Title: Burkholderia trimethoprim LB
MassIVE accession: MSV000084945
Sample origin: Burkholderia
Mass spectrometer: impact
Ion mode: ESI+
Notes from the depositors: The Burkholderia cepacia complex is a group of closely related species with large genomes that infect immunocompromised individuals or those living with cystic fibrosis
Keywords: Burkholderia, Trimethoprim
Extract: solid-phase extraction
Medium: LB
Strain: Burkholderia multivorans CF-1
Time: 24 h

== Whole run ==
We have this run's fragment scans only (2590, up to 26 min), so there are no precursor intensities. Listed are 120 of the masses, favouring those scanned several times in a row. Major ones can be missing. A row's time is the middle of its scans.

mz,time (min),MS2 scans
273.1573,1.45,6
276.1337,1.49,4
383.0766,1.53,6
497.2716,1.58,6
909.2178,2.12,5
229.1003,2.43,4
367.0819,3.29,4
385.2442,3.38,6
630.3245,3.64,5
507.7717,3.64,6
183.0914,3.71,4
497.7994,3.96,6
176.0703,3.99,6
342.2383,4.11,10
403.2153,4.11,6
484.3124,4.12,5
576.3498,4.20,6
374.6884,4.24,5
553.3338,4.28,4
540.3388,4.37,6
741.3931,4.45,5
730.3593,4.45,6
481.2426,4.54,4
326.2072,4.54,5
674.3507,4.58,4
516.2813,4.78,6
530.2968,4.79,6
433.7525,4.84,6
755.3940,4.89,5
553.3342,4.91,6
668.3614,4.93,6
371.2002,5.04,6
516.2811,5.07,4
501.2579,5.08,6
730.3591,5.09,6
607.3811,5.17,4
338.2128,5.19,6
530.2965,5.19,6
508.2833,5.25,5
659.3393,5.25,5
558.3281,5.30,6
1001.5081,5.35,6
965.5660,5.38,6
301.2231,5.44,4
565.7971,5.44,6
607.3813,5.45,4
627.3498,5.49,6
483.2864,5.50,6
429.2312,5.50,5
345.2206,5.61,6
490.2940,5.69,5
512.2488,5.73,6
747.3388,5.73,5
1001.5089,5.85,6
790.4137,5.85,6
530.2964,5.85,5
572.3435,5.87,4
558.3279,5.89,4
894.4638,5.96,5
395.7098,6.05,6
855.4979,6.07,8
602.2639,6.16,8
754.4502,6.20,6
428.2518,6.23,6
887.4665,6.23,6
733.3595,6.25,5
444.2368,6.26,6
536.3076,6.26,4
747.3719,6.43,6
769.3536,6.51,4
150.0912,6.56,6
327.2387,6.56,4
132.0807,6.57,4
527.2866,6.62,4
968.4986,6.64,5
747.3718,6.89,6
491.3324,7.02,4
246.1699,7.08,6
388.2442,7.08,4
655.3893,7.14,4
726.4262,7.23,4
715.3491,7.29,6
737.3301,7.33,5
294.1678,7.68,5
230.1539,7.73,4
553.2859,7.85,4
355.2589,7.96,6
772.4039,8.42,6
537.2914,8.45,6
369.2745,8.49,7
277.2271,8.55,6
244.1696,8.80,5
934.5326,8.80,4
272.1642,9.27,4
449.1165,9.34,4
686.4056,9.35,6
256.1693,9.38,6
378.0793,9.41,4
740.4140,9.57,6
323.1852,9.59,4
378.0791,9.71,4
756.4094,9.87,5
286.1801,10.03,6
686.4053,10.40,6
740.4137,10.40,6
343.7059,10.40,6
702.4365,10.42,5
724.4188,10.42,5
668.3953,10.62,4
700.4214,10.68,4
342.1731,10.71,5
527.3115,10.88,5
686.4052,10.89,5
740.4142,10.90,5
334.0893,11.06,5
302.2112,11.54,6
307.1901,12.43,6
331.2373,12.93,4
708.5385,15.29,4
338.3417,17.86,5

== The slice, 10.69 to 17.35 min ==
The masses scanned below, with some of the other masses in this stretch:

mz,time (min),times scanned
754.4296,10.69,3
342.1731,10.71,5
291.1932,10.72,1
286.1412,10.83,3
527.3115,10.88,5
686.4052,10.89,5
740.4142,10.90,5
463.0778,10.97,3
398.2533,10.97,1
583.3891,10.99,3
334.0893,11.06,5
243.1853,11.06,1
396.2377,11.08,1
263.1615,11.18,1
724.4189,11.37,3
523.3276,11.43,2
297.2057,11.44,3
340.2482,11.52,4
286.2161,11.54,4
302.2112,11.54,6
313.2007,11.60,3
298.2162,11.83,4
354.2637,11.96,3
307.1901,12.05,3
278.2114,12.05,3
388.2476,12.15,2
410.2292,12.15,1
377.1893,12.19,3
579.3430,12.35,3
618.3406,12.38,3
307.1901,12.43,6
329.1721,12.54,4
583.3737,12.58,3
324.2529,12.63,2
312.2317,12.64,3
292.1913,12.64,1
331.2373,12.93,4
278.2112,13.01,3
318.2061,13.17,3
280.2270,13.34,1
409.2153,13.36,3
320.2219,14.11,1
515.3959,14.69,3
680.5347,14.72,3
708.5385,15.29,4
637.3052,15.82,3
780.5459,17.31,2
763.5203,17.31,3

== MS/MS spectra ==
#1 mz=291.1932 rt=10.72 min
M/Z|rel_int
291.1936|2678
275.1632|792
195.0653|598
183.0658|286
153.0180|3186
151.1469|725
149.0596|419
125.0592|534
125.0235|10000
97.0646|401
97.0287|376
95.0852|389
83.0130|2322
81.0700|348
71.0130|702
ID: By mass alone: 125.0592 C7H9O2+, 83.0130 C4H3O2+, 71.0130 C3H3O2+.

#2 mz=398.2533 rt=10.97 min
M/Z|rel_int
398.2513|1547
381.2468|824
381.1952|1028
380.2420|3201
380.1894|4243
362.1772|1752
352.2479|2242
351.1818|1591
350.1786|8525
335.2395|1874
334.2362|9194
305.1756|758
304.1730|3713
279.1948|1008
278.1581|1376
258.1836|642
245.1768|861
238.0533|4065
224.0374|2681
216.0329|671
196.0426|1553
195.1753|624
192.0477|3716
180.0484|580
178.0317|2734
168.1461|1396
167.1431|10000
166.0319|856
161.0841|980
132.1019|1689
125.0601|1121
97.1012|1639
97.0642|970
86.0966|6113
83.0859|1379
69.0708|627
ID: Likely formula C21H35NO6 ([M+H]+, ion C21H36NO6+).

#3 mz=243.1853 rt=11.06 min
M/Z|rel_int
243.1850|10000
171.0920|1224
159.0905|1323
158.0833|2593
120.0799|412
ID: Likely formula C16H22N2 ([M+H]+, ion C16H23N2+). Confidence 0.99.
Assigned peaks:
- 120.0799 C8H10N+ (C8H13N lost)
- 158.0833 C10H10N2+•
- 171.0920 C11H11N2+ (C5H12 lost)
- 243.1850 C16H23N2+ (precursor)
Possible structures for C16H22N2 [M+H]+ (probability):
- 2-heptylquinolin-4-amine, CCCCCCCc1cc(N)c2ccccc2n1 0.42
- 2-heptyl-4-methylquinazoline, CCCCCCCc1nc(C)c2ccccc2n1 0.07
- 2-butyl-3-propylquinolin-4-amine, CCCCc1nc2ccccc2c(N)c1CCC 0.05
- 2-heptyl-4-methylidene-1H-1,6-naphthyridine, C=C1C=C(CCCCCCC)Nc2ccncc21 0.04
- something else 0.42

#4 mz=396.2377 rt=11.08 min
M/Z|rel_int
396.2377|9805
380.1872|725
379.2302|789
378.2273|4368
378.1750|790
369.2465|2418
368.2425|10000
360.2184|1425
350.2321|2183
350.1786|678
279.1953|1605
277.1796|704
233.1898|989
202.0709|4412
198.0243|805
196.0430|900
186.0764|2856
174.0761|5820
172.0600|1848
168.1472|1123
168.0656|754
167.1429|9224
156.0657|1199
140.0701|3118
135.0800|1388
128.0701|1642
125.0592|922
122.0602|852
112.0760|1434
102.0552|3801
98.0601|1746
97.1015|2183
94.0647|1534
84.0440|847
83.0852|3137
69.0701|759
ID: Ion formula C21H34NO6+; adduct and structure open. Confidence 0.93.
Assigned peaks:
- 69.0701 C5H9+
- 83.0852 C6H11+
- 84.0440 C4H6NO+
- 94.0647 C6H8N+
- 97.1015 C7H13+
- 98.0601 C5H8NO+
- 102.0552 C4H8NO2+
- 112.0760 C6H10NO+
- 122.0602 C7H8NO+
- 125.0592 C7H9O2+
- 128.0701 C6H10NO2+
- 135.0800 C9H11O+
- 140.0701 C7H10NO2+
- 156.0657 C7H10NO3+
- 167.1429 C11H19O+
- 168.0656 C8H10NO3+
- 172.0600 C7H10NO4+
- 174.0761 C7H12NO4+
- 186.0764 C8H12NO4+
- 202.0709 C8H12NO5+ (C13H22O lost)
- 233.1898 C16H25O+ (C5H9NO5 lost)
- 277.1796 C17H25O3+ (C4H9NO3 lost)
- 279.1953 C17H27O3+ (C4H7NO3 lost)
- 350.2321 C20H32NO4+ (CH2O2 lost)
- 368.2425 C20H34NO5+ (CO lost)
- 378.2273 C21H32NO5+ (H2O lost)
- 396.2377 C21H34NO6+ (precursor)

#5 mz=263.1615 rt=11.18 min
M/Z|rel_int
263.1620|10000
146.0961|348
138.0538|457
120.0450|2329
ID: Ion formula C14H24NaO3+; adduct and structure open. This ion alone may not settle the call.

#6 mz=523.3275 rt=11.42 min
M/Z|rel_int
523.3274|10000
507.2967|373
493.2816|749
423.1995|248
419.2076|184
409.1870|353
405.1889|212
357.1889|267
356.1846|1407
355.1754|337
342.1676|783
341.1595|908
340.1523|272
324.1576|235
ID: Ranked ion formulas (unconfirmed): C30H43N4O4+, score 0.15.

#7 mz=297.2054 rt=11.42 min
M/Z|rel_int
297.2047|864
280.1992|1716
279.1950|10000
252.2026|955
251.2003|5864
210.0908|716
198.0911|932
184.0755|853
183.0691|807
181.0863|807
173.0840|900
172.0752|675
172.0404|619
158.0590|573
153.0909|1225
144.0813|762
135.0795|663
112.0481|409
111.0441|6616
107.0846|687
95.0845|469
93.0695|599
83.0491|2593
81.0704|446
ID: Likely formula C17H28O4 ([M+H]+, ion C17H29O4+). Confidence 0.93.
Assigned peaks:
- 81.0704 C6H9+
- 83.0491 C5H7O+
- 93.0695 C7H9+
- 95.0845 C7H11+
- 107.0846 C8H11+ (C9H18O4 lost)
- 111.0441 C6H7O2+ (C11H22O2 lost)
- 135.0795 C9H11O+ (C8H18O3 lost)
- 153.0909 C9H13O2+ (C8H16O2 lost)
- 181.0863 C10H13O3+ (C7H16O lost)
- 251.2003 C16H27O2+ (CH2O2 lost)
- 279.1950 C17H27O3+ (H2O lost)
- 297.2047 C17H29O4+ (precursor)

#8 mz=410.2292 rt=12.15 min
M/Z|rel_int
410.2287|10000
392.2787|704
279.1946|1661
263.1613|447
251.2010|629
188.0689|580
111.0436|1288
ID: Tentative composition C23H33NNaO4+. This ion alone may not settle the call. Confidence 0.77.
Assigned peaks:
- 111.0436 C6H7O2+
- 188.0689 C9H11NNaO2+
- 251.2010 C16H27O2+ (C7H6NNaO2 lost)
- 263.1613 C14H24NaO3+ (C9H9NO lost)
- 279.1946 C17H27O3+ (C6H6NNaO lost)
- 410.2287 C23H33NNaO4+ (precursor)

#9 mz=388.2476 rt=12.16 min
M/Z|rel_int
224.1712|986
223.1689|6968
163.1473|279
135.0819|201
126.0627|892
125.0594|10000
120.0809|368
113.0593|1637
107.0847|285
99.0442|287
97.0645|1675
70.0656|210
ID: Tentative composition C23H34NO4+. Confidence 0.79.
Assigned peaks:
- 97.0645 C6H9O+
- 113.0593 C6H9O2+
- 125.0594 C7H9O2+
- 223.1689 C14H23O2+ (C9H11NO2 lost)

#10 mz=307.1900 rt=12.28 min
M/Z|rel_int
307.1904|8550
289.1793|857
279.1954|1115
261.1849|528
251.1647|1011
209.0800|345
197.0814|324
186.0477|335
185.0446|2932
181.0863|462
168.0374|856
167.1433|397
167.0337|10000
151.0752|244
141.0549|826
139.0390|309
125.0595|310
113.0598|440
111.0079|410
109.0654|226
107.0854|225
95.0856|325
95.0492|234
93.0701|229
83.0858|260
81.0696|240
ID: Ion formula C18H27O4+; adduct and structure open. Confidence 1.00.
Assigned peaks:
- 111.0079 C5H3O3+ (C13H24O lost)
- 113.0598 C6H9O2+ (C12H18O2 lost)
- 141.0549 C7H9O3+ (C11H18O lost)
- 167.0337 C8H7O4+ (C10H20 lost)
- 181.0863 C10H13O3+ (C8H14O lost)
- 251.1647 C15H23O3+ (C3H4O lost)
- 261.1849 C17H25O2+ (CH2O2 lost)
- 279.1954 C17H27O3+ (CO lost)
- 289.1793 C18H25O3+ (H2O lost)
- 307.1904 C18H27O4+ (precursor)

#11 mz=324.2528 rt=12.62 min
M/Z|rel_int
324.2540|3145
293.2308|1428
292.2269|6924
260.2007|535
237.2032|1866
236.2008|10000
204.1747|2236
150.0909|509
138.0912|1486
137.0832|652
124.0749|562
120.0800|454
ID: Tentative composition C19H34NO3+. Confidence 0.87.
Assigned peaks:
- 120.0800 C8H10N+
- 124.0749 C7H10NO+
- 138.0912 C8H12NO+ (C11H22O2 lost)
- 150.0909 C9H12NO+ (C10H22O2 lost)
- 204.1747 C14H22N+ (C5H12O3 lost)
- 236.2008 C15H26NO+ (C4H8O2 lost)
- 260.2007 C17H26NO+
- 292.2269 C18H30NO2+ (CH4O lost)
- 324.2540 C19H34NO3+ (precursor)

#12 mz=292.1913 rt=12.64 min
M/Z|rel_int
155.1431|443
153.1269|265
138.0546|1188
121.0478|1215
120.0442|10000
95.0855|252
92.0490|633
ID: Likely formula C17H25NO3 ([M+H]+, ion C17H26NO3+). Confidence 0.87.
Assigned peaks:
- 92.0490 C6H6N+
- 120.0442 C7H6NO+ (C10H20O2 lost)
- 138.0546 C7H8NO2+ (C10H18O lost)
- 155.1431 C10H19O+ (C7H7NO2 lost)
Possible structures for C17H25NO3 [M+H]+ (probability):
- 2-(decanoylamino)benzoic acid, CCCCCCCCCC(=O)Nc1ccccc1C(=O)O 0.43
- something else 0.57

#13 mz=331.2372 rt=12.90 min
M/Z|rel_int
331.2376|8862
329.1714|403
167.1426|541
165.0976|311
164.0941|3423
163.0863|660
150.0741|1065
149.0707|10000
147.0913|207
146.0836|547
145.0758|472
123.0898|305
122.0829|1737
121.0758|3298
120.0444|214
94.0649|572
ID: Tentative composition C20H31N2O2+. Confidence 0.82.
Assigned peaks:
- 94.0649 C6H8N+
- 121.0758 C7H9N2+
- 122.0829 C7H10N2+•
- 145.0758 C9H9N2+ (C11H22O2 lost)
- 149.0707 C8H9N2O+ (C12H22O lost)
- 163.0863 C9H11N2O+ (C11H20O lost)
- 164.0941 C9H12N2O+•
- 167.1426 C11H19O+ (C9H12N2O lost)
- 331.2376 C20H31N2O2+ (precursor)

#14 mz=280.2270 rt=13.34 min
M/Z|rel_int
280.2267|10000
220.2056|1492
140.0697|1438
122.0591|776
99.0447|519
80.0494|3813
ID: Likely formula C17H29NO2 ([M+H]+, ion C17H30NO2+). Confidence 0.76.
Assigned peaks:
- 80.0494 C5H6N+
- 99.0447 C5H7O2+ (C12H23N lost)
- 122.0591 C7H8NO+ (C10H22O lost)
- 140.0697 C7H10NO2+ (C10H20 lost)
- 220.2056 C15H26N+ (C2H4O2 lost)
- 280.2267 C17H30NO2+ (precursor)

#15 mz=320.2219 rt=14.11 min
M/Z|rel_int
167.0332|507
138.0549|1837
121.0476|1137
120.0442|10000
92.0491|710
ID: Likely formula C19H29NO3 ([M+H]+, ion C19H30NO3+). Confidence 1.00.
Assigned peaks:
- 92.0491 C6H6N+
- 120.0442 C7H6NO+
- 138.0549 C7H8NO2+ (C12H22O lost)
Possible structures for C19H29NO3 [M+H]+ (probability):
- 2-(dodecanoylamino)benzoic acid, CCCCCCCCCCCC(=O)Nc1ccccc1C(=O)O 0.44
- something else 0.56

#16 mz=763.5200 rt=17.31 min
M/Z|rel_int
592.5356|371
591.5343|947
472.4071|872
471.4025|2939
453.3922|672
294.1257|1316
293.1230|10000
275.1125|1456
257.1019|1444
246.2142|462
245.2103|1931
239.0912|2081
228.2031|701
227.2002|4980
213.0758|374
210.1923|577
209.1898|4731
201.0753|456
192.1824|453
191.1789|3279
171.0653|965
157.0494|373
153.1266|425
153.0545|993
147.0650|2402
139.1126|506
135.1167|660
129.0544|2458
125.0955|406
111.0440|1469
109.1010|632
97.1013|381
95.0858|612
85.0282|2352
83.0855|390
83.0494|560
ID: Tentatively CCCCCCCCCCCC(CC(=O)O)OC(=O)CC(CCCCCCCCCCC)OC1OC(C)C(O)C(O)C1OC1OC(C)C(O)C(O)C1O or a related isomer (C40H74O13, [M+H]+). Confidence 0.55. Likely class: Fatty Acyls.
Assigned peaks:
- 83.0494 C5H7O+
- 85.0282 C4H5O2+
- 95.0858 C7H11+
- 109.1010 C8H13+
- 111.0440 C6H7O2+
- 125.0955 C8H13O+
- 129.0544 C6H9O3+
- 135.1167 C10H15+
- 139.1126 C9H15O+
- 147.0650 C6H11O4+
- 153.0545 C8H9O3+
- 153.1266 C10H17O+
- 171.0653 C8H11O4+
- 191.1789 C14H23+
- 201.0753 C9H13O5+
- 209.1898 C14H25O+
- 227.2002 C14H27O2+
- 239.0912 C12H15O5+
- 245.2103 C14H29O3+
- 257.1019 C12H17O6+
- 275.1125 C12H19O7+
- 293.1230 C12H21O8+
- 453.3922 C28H53O4+

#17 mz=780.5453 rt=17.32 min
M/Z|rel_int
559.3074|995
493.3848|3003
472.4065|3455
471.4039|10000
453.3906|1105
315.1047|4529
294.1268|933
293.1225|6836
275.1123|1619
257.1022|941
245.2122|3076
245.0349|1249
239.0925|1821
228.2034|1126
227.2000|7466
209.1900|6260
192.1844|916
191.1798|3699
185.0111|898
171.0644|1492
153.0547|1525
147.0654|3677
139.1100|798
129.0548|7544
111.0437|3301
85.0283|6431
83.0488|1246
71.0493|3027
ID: Elutes with scan 16, and the two masses fit one molecule, C40H74O13, as [M+H]+ there and [M+NH4]+ here. So this ion is probably C40H78NO13+.
Assigned peaks:
- 71.0493 C4H7O+
- 83.0488 C5H7O+
- 85.0283 C4H5O2+
- 111.0437 C6H7O2+
- 129.0548 C6H9O3+
- 147.0654 C6H11O4+
- 153.0547 C8H9O3+
- 171.0644 C8H11O4+
- 191.1798 C14H23+
- 209.1900 C14H25O+
- 227.2000 C14H27O2+
- 257.1022 C12H17O6+
- 275.1123 C12H19O7+
- 293.1225 C12H21O8+
- 471.4039 C28H55O5+
Possible structures for C40H74O13 [M+NH4]+ (probability):
- CCCCCCCCCCCC(CC(=O)O)OC(=O)CC(CCCCCCCCCCC)OC1OC(C)C(O)C(O)C1OC1OC(C)C(O)C(O)C1O 0.43
- something else 0.57

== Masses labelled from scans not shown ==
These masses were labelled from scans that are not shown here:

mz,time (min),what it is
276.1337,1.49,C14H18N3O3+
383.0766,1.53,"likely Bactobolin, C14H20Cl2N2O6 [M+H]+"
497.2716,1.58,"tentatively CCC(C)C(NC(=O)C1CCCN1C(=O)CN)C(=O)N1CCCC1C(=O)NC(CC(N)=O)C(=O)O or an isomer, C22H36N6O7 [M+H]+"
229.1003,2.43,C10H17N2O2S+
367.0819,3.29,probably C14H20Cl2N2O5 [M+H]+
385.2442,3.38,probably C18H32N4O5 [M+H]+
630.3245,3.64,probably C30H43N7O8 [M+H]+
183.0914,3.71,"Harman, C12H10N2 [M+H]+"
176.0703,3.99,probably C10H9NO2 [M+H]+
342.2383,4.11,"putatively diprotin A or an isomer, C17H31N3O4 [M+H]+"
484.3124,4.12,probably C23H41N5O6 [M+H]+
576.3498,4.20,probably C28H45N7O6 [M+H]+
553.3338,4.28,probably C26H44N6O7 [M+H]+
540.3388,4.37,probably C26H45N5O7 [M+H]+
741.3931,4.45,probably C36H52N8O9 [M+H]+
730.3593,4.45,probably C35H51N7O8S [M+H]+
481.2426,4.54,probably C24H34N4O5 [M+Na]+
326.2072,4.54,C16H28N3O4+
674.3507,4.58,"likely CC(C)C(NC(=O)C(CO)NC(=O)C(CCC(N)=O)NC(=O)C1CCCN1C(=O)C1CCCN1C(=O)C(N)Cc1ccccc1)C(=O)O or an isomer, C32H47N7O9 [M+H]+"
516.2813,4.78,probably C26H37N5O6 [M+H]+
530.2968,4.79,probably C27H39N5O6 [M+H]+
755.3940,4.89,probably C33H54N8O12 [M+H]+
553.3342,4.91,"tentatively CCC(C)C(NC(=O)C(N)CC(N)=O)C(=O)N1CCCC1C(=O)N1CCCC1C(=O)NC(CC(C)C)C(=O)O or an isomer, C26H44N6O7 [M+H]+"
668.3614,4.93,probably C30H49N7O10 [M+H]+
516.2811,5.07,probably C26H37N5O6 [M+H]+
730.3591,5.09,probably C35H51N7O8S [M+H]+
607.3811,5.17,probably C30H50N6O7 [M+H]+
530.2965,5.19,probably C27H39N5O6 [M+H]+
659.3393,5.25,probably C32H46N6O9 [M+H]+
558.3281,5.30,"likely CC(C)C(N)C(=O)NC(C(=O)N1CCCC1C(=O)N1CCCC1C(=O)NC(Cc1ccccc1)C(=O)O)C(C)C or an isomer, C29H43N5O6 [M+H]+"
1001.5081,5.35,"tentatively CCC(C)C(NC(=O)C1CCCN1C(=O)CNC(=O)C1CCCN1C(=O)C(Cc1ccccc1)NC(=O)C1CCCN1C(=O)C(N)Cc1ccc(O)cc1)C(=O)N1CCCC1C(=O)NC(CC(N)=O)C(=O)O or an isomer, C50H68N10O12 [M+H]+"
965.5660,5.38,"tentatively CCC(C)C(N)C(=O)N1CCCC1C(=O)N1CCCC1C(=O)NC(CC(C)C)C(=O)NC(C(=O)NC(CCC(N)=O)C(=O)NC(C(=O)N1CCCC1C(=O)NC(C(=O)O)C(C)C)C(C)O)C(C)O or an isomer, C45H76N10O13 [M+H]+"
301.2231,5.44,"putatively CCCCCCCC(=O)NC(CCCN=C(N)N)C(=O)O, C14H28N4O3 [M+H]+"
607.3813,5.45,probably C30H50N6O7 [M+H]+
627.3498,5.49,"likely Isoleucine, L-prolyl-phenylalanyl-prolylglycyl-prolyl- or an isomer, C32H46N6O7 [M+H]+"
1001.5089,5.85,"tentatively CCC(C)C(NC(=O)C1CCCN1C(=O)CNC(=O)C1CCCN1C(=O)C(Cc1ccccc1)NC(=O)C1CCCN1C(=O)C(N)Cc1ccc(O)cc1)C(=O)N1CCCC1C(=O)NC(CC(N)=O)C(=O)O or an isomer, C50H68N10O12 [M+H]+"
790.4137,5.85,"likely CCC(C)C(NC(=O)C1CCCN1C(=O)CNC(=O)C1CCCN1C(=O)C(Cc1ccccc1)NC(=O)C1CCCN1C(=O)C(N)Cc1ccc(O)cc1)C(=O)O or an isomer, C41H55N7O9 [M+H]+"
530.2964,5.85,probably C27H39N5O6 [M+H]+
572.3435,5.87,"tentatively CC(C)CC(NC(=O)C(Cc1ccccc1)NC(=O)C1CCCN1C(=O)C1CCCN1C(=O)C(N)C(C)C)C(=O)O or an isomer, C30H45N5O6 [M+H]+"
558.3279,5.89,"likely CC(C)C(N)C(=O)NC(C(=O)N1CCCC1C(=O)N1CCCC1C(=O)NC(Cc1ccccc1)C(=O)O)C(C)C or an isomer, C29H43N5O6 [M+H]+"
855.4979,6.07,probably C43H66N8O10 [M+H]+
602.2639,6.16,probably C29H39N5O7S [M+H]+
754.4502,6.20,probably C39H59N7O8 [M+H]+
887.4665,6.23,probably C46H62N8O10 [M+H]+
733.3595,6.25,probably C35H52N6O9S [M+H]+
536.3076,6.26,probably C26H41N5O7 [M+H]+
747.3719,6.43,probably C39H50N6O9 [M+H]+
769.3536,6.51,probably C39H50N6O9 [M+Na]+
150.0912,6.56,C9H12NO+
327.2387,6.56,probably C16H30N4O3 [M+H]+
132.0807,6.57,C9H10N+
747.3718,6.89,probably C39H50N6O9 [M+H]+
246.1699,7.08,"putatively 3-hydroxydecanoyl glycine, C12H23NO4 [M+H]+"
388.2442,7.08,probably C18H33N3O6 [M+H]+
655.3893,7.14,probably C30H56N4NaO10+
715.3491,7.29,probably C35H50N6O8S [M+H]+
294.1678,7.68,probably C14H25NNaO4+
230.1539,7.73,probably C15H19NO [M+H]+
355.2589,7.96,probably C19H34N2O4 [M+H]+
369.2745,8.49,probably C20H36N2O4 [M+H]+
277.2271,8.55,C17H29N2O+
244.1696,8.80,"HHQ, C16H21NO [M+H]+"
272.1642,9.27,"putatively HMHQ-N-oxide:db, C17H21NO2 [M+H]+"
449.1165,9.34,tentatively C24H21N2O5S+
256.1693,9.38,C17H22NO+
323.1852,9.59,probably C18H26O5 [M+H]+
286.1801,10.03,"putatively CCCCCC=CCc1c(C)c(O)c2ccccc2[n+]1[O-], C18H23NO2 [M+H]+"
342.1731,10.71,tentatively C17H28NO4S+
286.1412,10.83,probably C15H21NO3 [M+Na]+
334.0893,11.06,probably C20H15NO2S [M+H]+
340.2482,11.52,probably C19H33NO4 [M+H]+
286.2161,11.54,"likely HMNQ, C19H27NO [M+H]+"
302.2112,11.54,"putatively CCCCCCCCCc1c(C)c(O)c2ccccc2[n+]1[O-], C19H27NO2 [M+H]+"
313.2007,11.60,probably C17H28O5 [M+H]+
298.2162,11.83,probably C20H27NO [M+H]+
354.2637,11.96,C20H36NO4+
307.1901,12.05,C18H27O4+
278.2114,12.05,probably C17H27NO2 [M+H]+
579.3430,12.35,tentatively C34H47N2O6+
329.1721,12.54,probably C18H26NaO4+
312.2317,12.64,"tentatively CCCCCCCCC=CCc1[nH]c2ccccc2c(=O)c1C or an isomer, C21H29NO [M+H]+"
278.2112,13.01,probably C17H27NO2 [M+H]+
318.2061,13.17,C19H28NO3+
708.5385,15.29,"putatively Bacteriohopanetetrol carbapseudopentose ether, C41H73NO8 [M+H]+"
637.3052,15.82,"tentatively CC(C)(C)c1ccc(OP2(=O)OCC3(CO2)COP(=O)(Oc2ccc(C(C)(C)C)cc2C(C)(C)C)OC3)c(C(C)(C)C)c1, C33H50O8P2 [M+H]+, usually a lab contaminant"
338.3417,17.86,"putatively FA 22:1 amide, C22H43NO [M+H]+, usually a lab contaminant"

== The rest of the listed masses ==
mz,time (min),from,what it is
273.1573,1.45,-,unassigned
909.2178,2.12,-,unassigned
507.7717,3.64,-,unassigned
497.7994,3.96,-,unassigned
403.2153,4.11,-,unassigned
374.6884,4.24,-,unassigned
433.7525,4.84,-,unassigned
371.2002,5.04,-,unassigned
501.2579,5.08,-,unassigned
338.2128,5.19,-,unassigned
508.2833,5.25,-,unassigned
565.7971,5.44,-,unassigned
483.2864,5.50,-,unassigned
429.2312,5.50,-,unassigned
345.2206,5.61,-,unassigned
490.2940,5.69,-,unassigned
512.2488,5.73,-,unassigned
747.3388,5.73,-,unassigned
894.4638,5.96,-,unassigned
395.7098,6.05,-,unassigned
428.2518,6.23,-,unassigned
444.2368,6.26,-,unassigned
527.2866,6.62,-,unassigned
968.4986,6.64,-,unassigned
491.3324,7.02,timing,probably [2M+H]+ of the molecule that gives 246.1699 (putatively 3-hydroxydecanoyl glycine)
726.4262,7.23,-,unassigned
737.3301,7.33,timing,probably [M+Na]+ of the molecule that gives 715.3491 (C35H50N6O8S)
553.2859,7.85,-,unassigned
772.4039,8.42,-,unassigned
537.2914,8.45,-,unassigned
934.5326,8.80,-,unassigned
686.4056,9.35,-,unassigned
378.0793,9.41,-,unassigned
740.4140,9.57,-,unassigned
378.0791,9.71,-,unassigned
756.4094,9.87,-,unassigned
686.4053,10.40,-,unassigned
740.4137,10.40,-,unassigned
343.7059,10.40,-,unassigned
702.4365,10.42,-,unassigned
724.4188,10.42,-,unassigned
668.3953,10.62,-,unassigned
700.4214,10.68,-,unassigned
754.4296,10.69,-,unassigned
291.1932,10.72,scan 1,unassigned
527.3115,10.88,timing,probably [2M+H]+ of the molecule that gives 286.1412 (C15H21NO3)
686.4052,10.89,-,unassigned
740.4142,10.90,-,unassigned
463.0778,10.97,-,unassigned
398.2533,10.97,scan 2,probably C21H35NO6 [M+H]+
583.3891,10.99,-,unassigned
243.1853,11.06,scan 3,probably C16H22N2 [M+H]+
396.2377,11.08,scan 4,C21H34NO6+
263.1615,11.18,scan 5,probably C14H24NaO3+
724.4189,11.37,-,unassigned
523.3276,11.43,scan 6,unassigned
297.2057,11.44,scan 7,probably C17H28O4 [M+H]+
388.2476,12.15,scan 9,tentatively C23H34NO4+
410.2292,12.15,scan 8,tentatively C23H33NNaO4+
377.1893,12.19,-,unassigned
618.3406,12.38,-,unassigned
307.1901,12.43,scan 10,C18H27O4+
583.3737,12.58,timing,probably [2M+H]+ of the molecule that gives 292.1913 (C17H25NO3)
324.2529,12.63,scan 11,tentatively C19H34NO3+
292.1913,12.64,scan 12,probably C17H25NO3 [M+H]+
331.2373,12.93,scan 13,tentatively C20H31N2O2+
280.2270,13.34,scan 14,probably C17H29NO2 [M+H]+
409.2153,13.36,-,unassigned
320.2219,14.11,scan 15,probably C19H29NO3 [M+H]+
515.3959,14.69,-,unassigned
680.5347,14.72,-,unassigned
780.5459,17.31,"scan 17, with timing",probably [M+NH4]+ of the molecule that gives 763.5203 (C40H74O13)
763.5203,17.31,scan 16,"tentatively CCCCCCCCCCCC(CC(=O)O)OC(=O)CC(CCCCCCCCCCC)OC1OC(C)C(O)C(O)C1OC1OC(C)C(O)C(O)C1O or an isomer, C40H74O13 [M+H]+"

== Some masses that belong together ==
- At 7.08 min, 2 masses probably come from one molecule, putatively 3-hydroxydecanoyl glycine (C12H23NO4): 246.1699 [M+H]+ and 491.3324 [2M+H]+.
- At 7.29 min, 2 masses probably come from one molecule, C35H50N6O8S: 715.3491 [M+H]+ and 737.3301 [M+Na]+.
- At 10.83 min, 2 masses probably come from one molecule, C15H21NO3: 286.1412 [M+Na]+ and 527.3115 [2M+H]+.
- At 12.64 min, 2 masses probably come from one molecule, C17H25NO3: 292.1913 [M+H]+ and 583.3737 [2M+H]+.
- At 17.31 min, 2 masses probably come from one molecule, tentatively CCCCCCCCCCCC(CC(=O)O)OC(=O)CC(CCCCCCCCCCC)OC1OC(C)C(O)C(O)C1OC1OC(C)C(O)C(O)C1O or an isomer (C40H74O13): 763.5203 [M+H]+ and 780.5459 [M+NH4]+.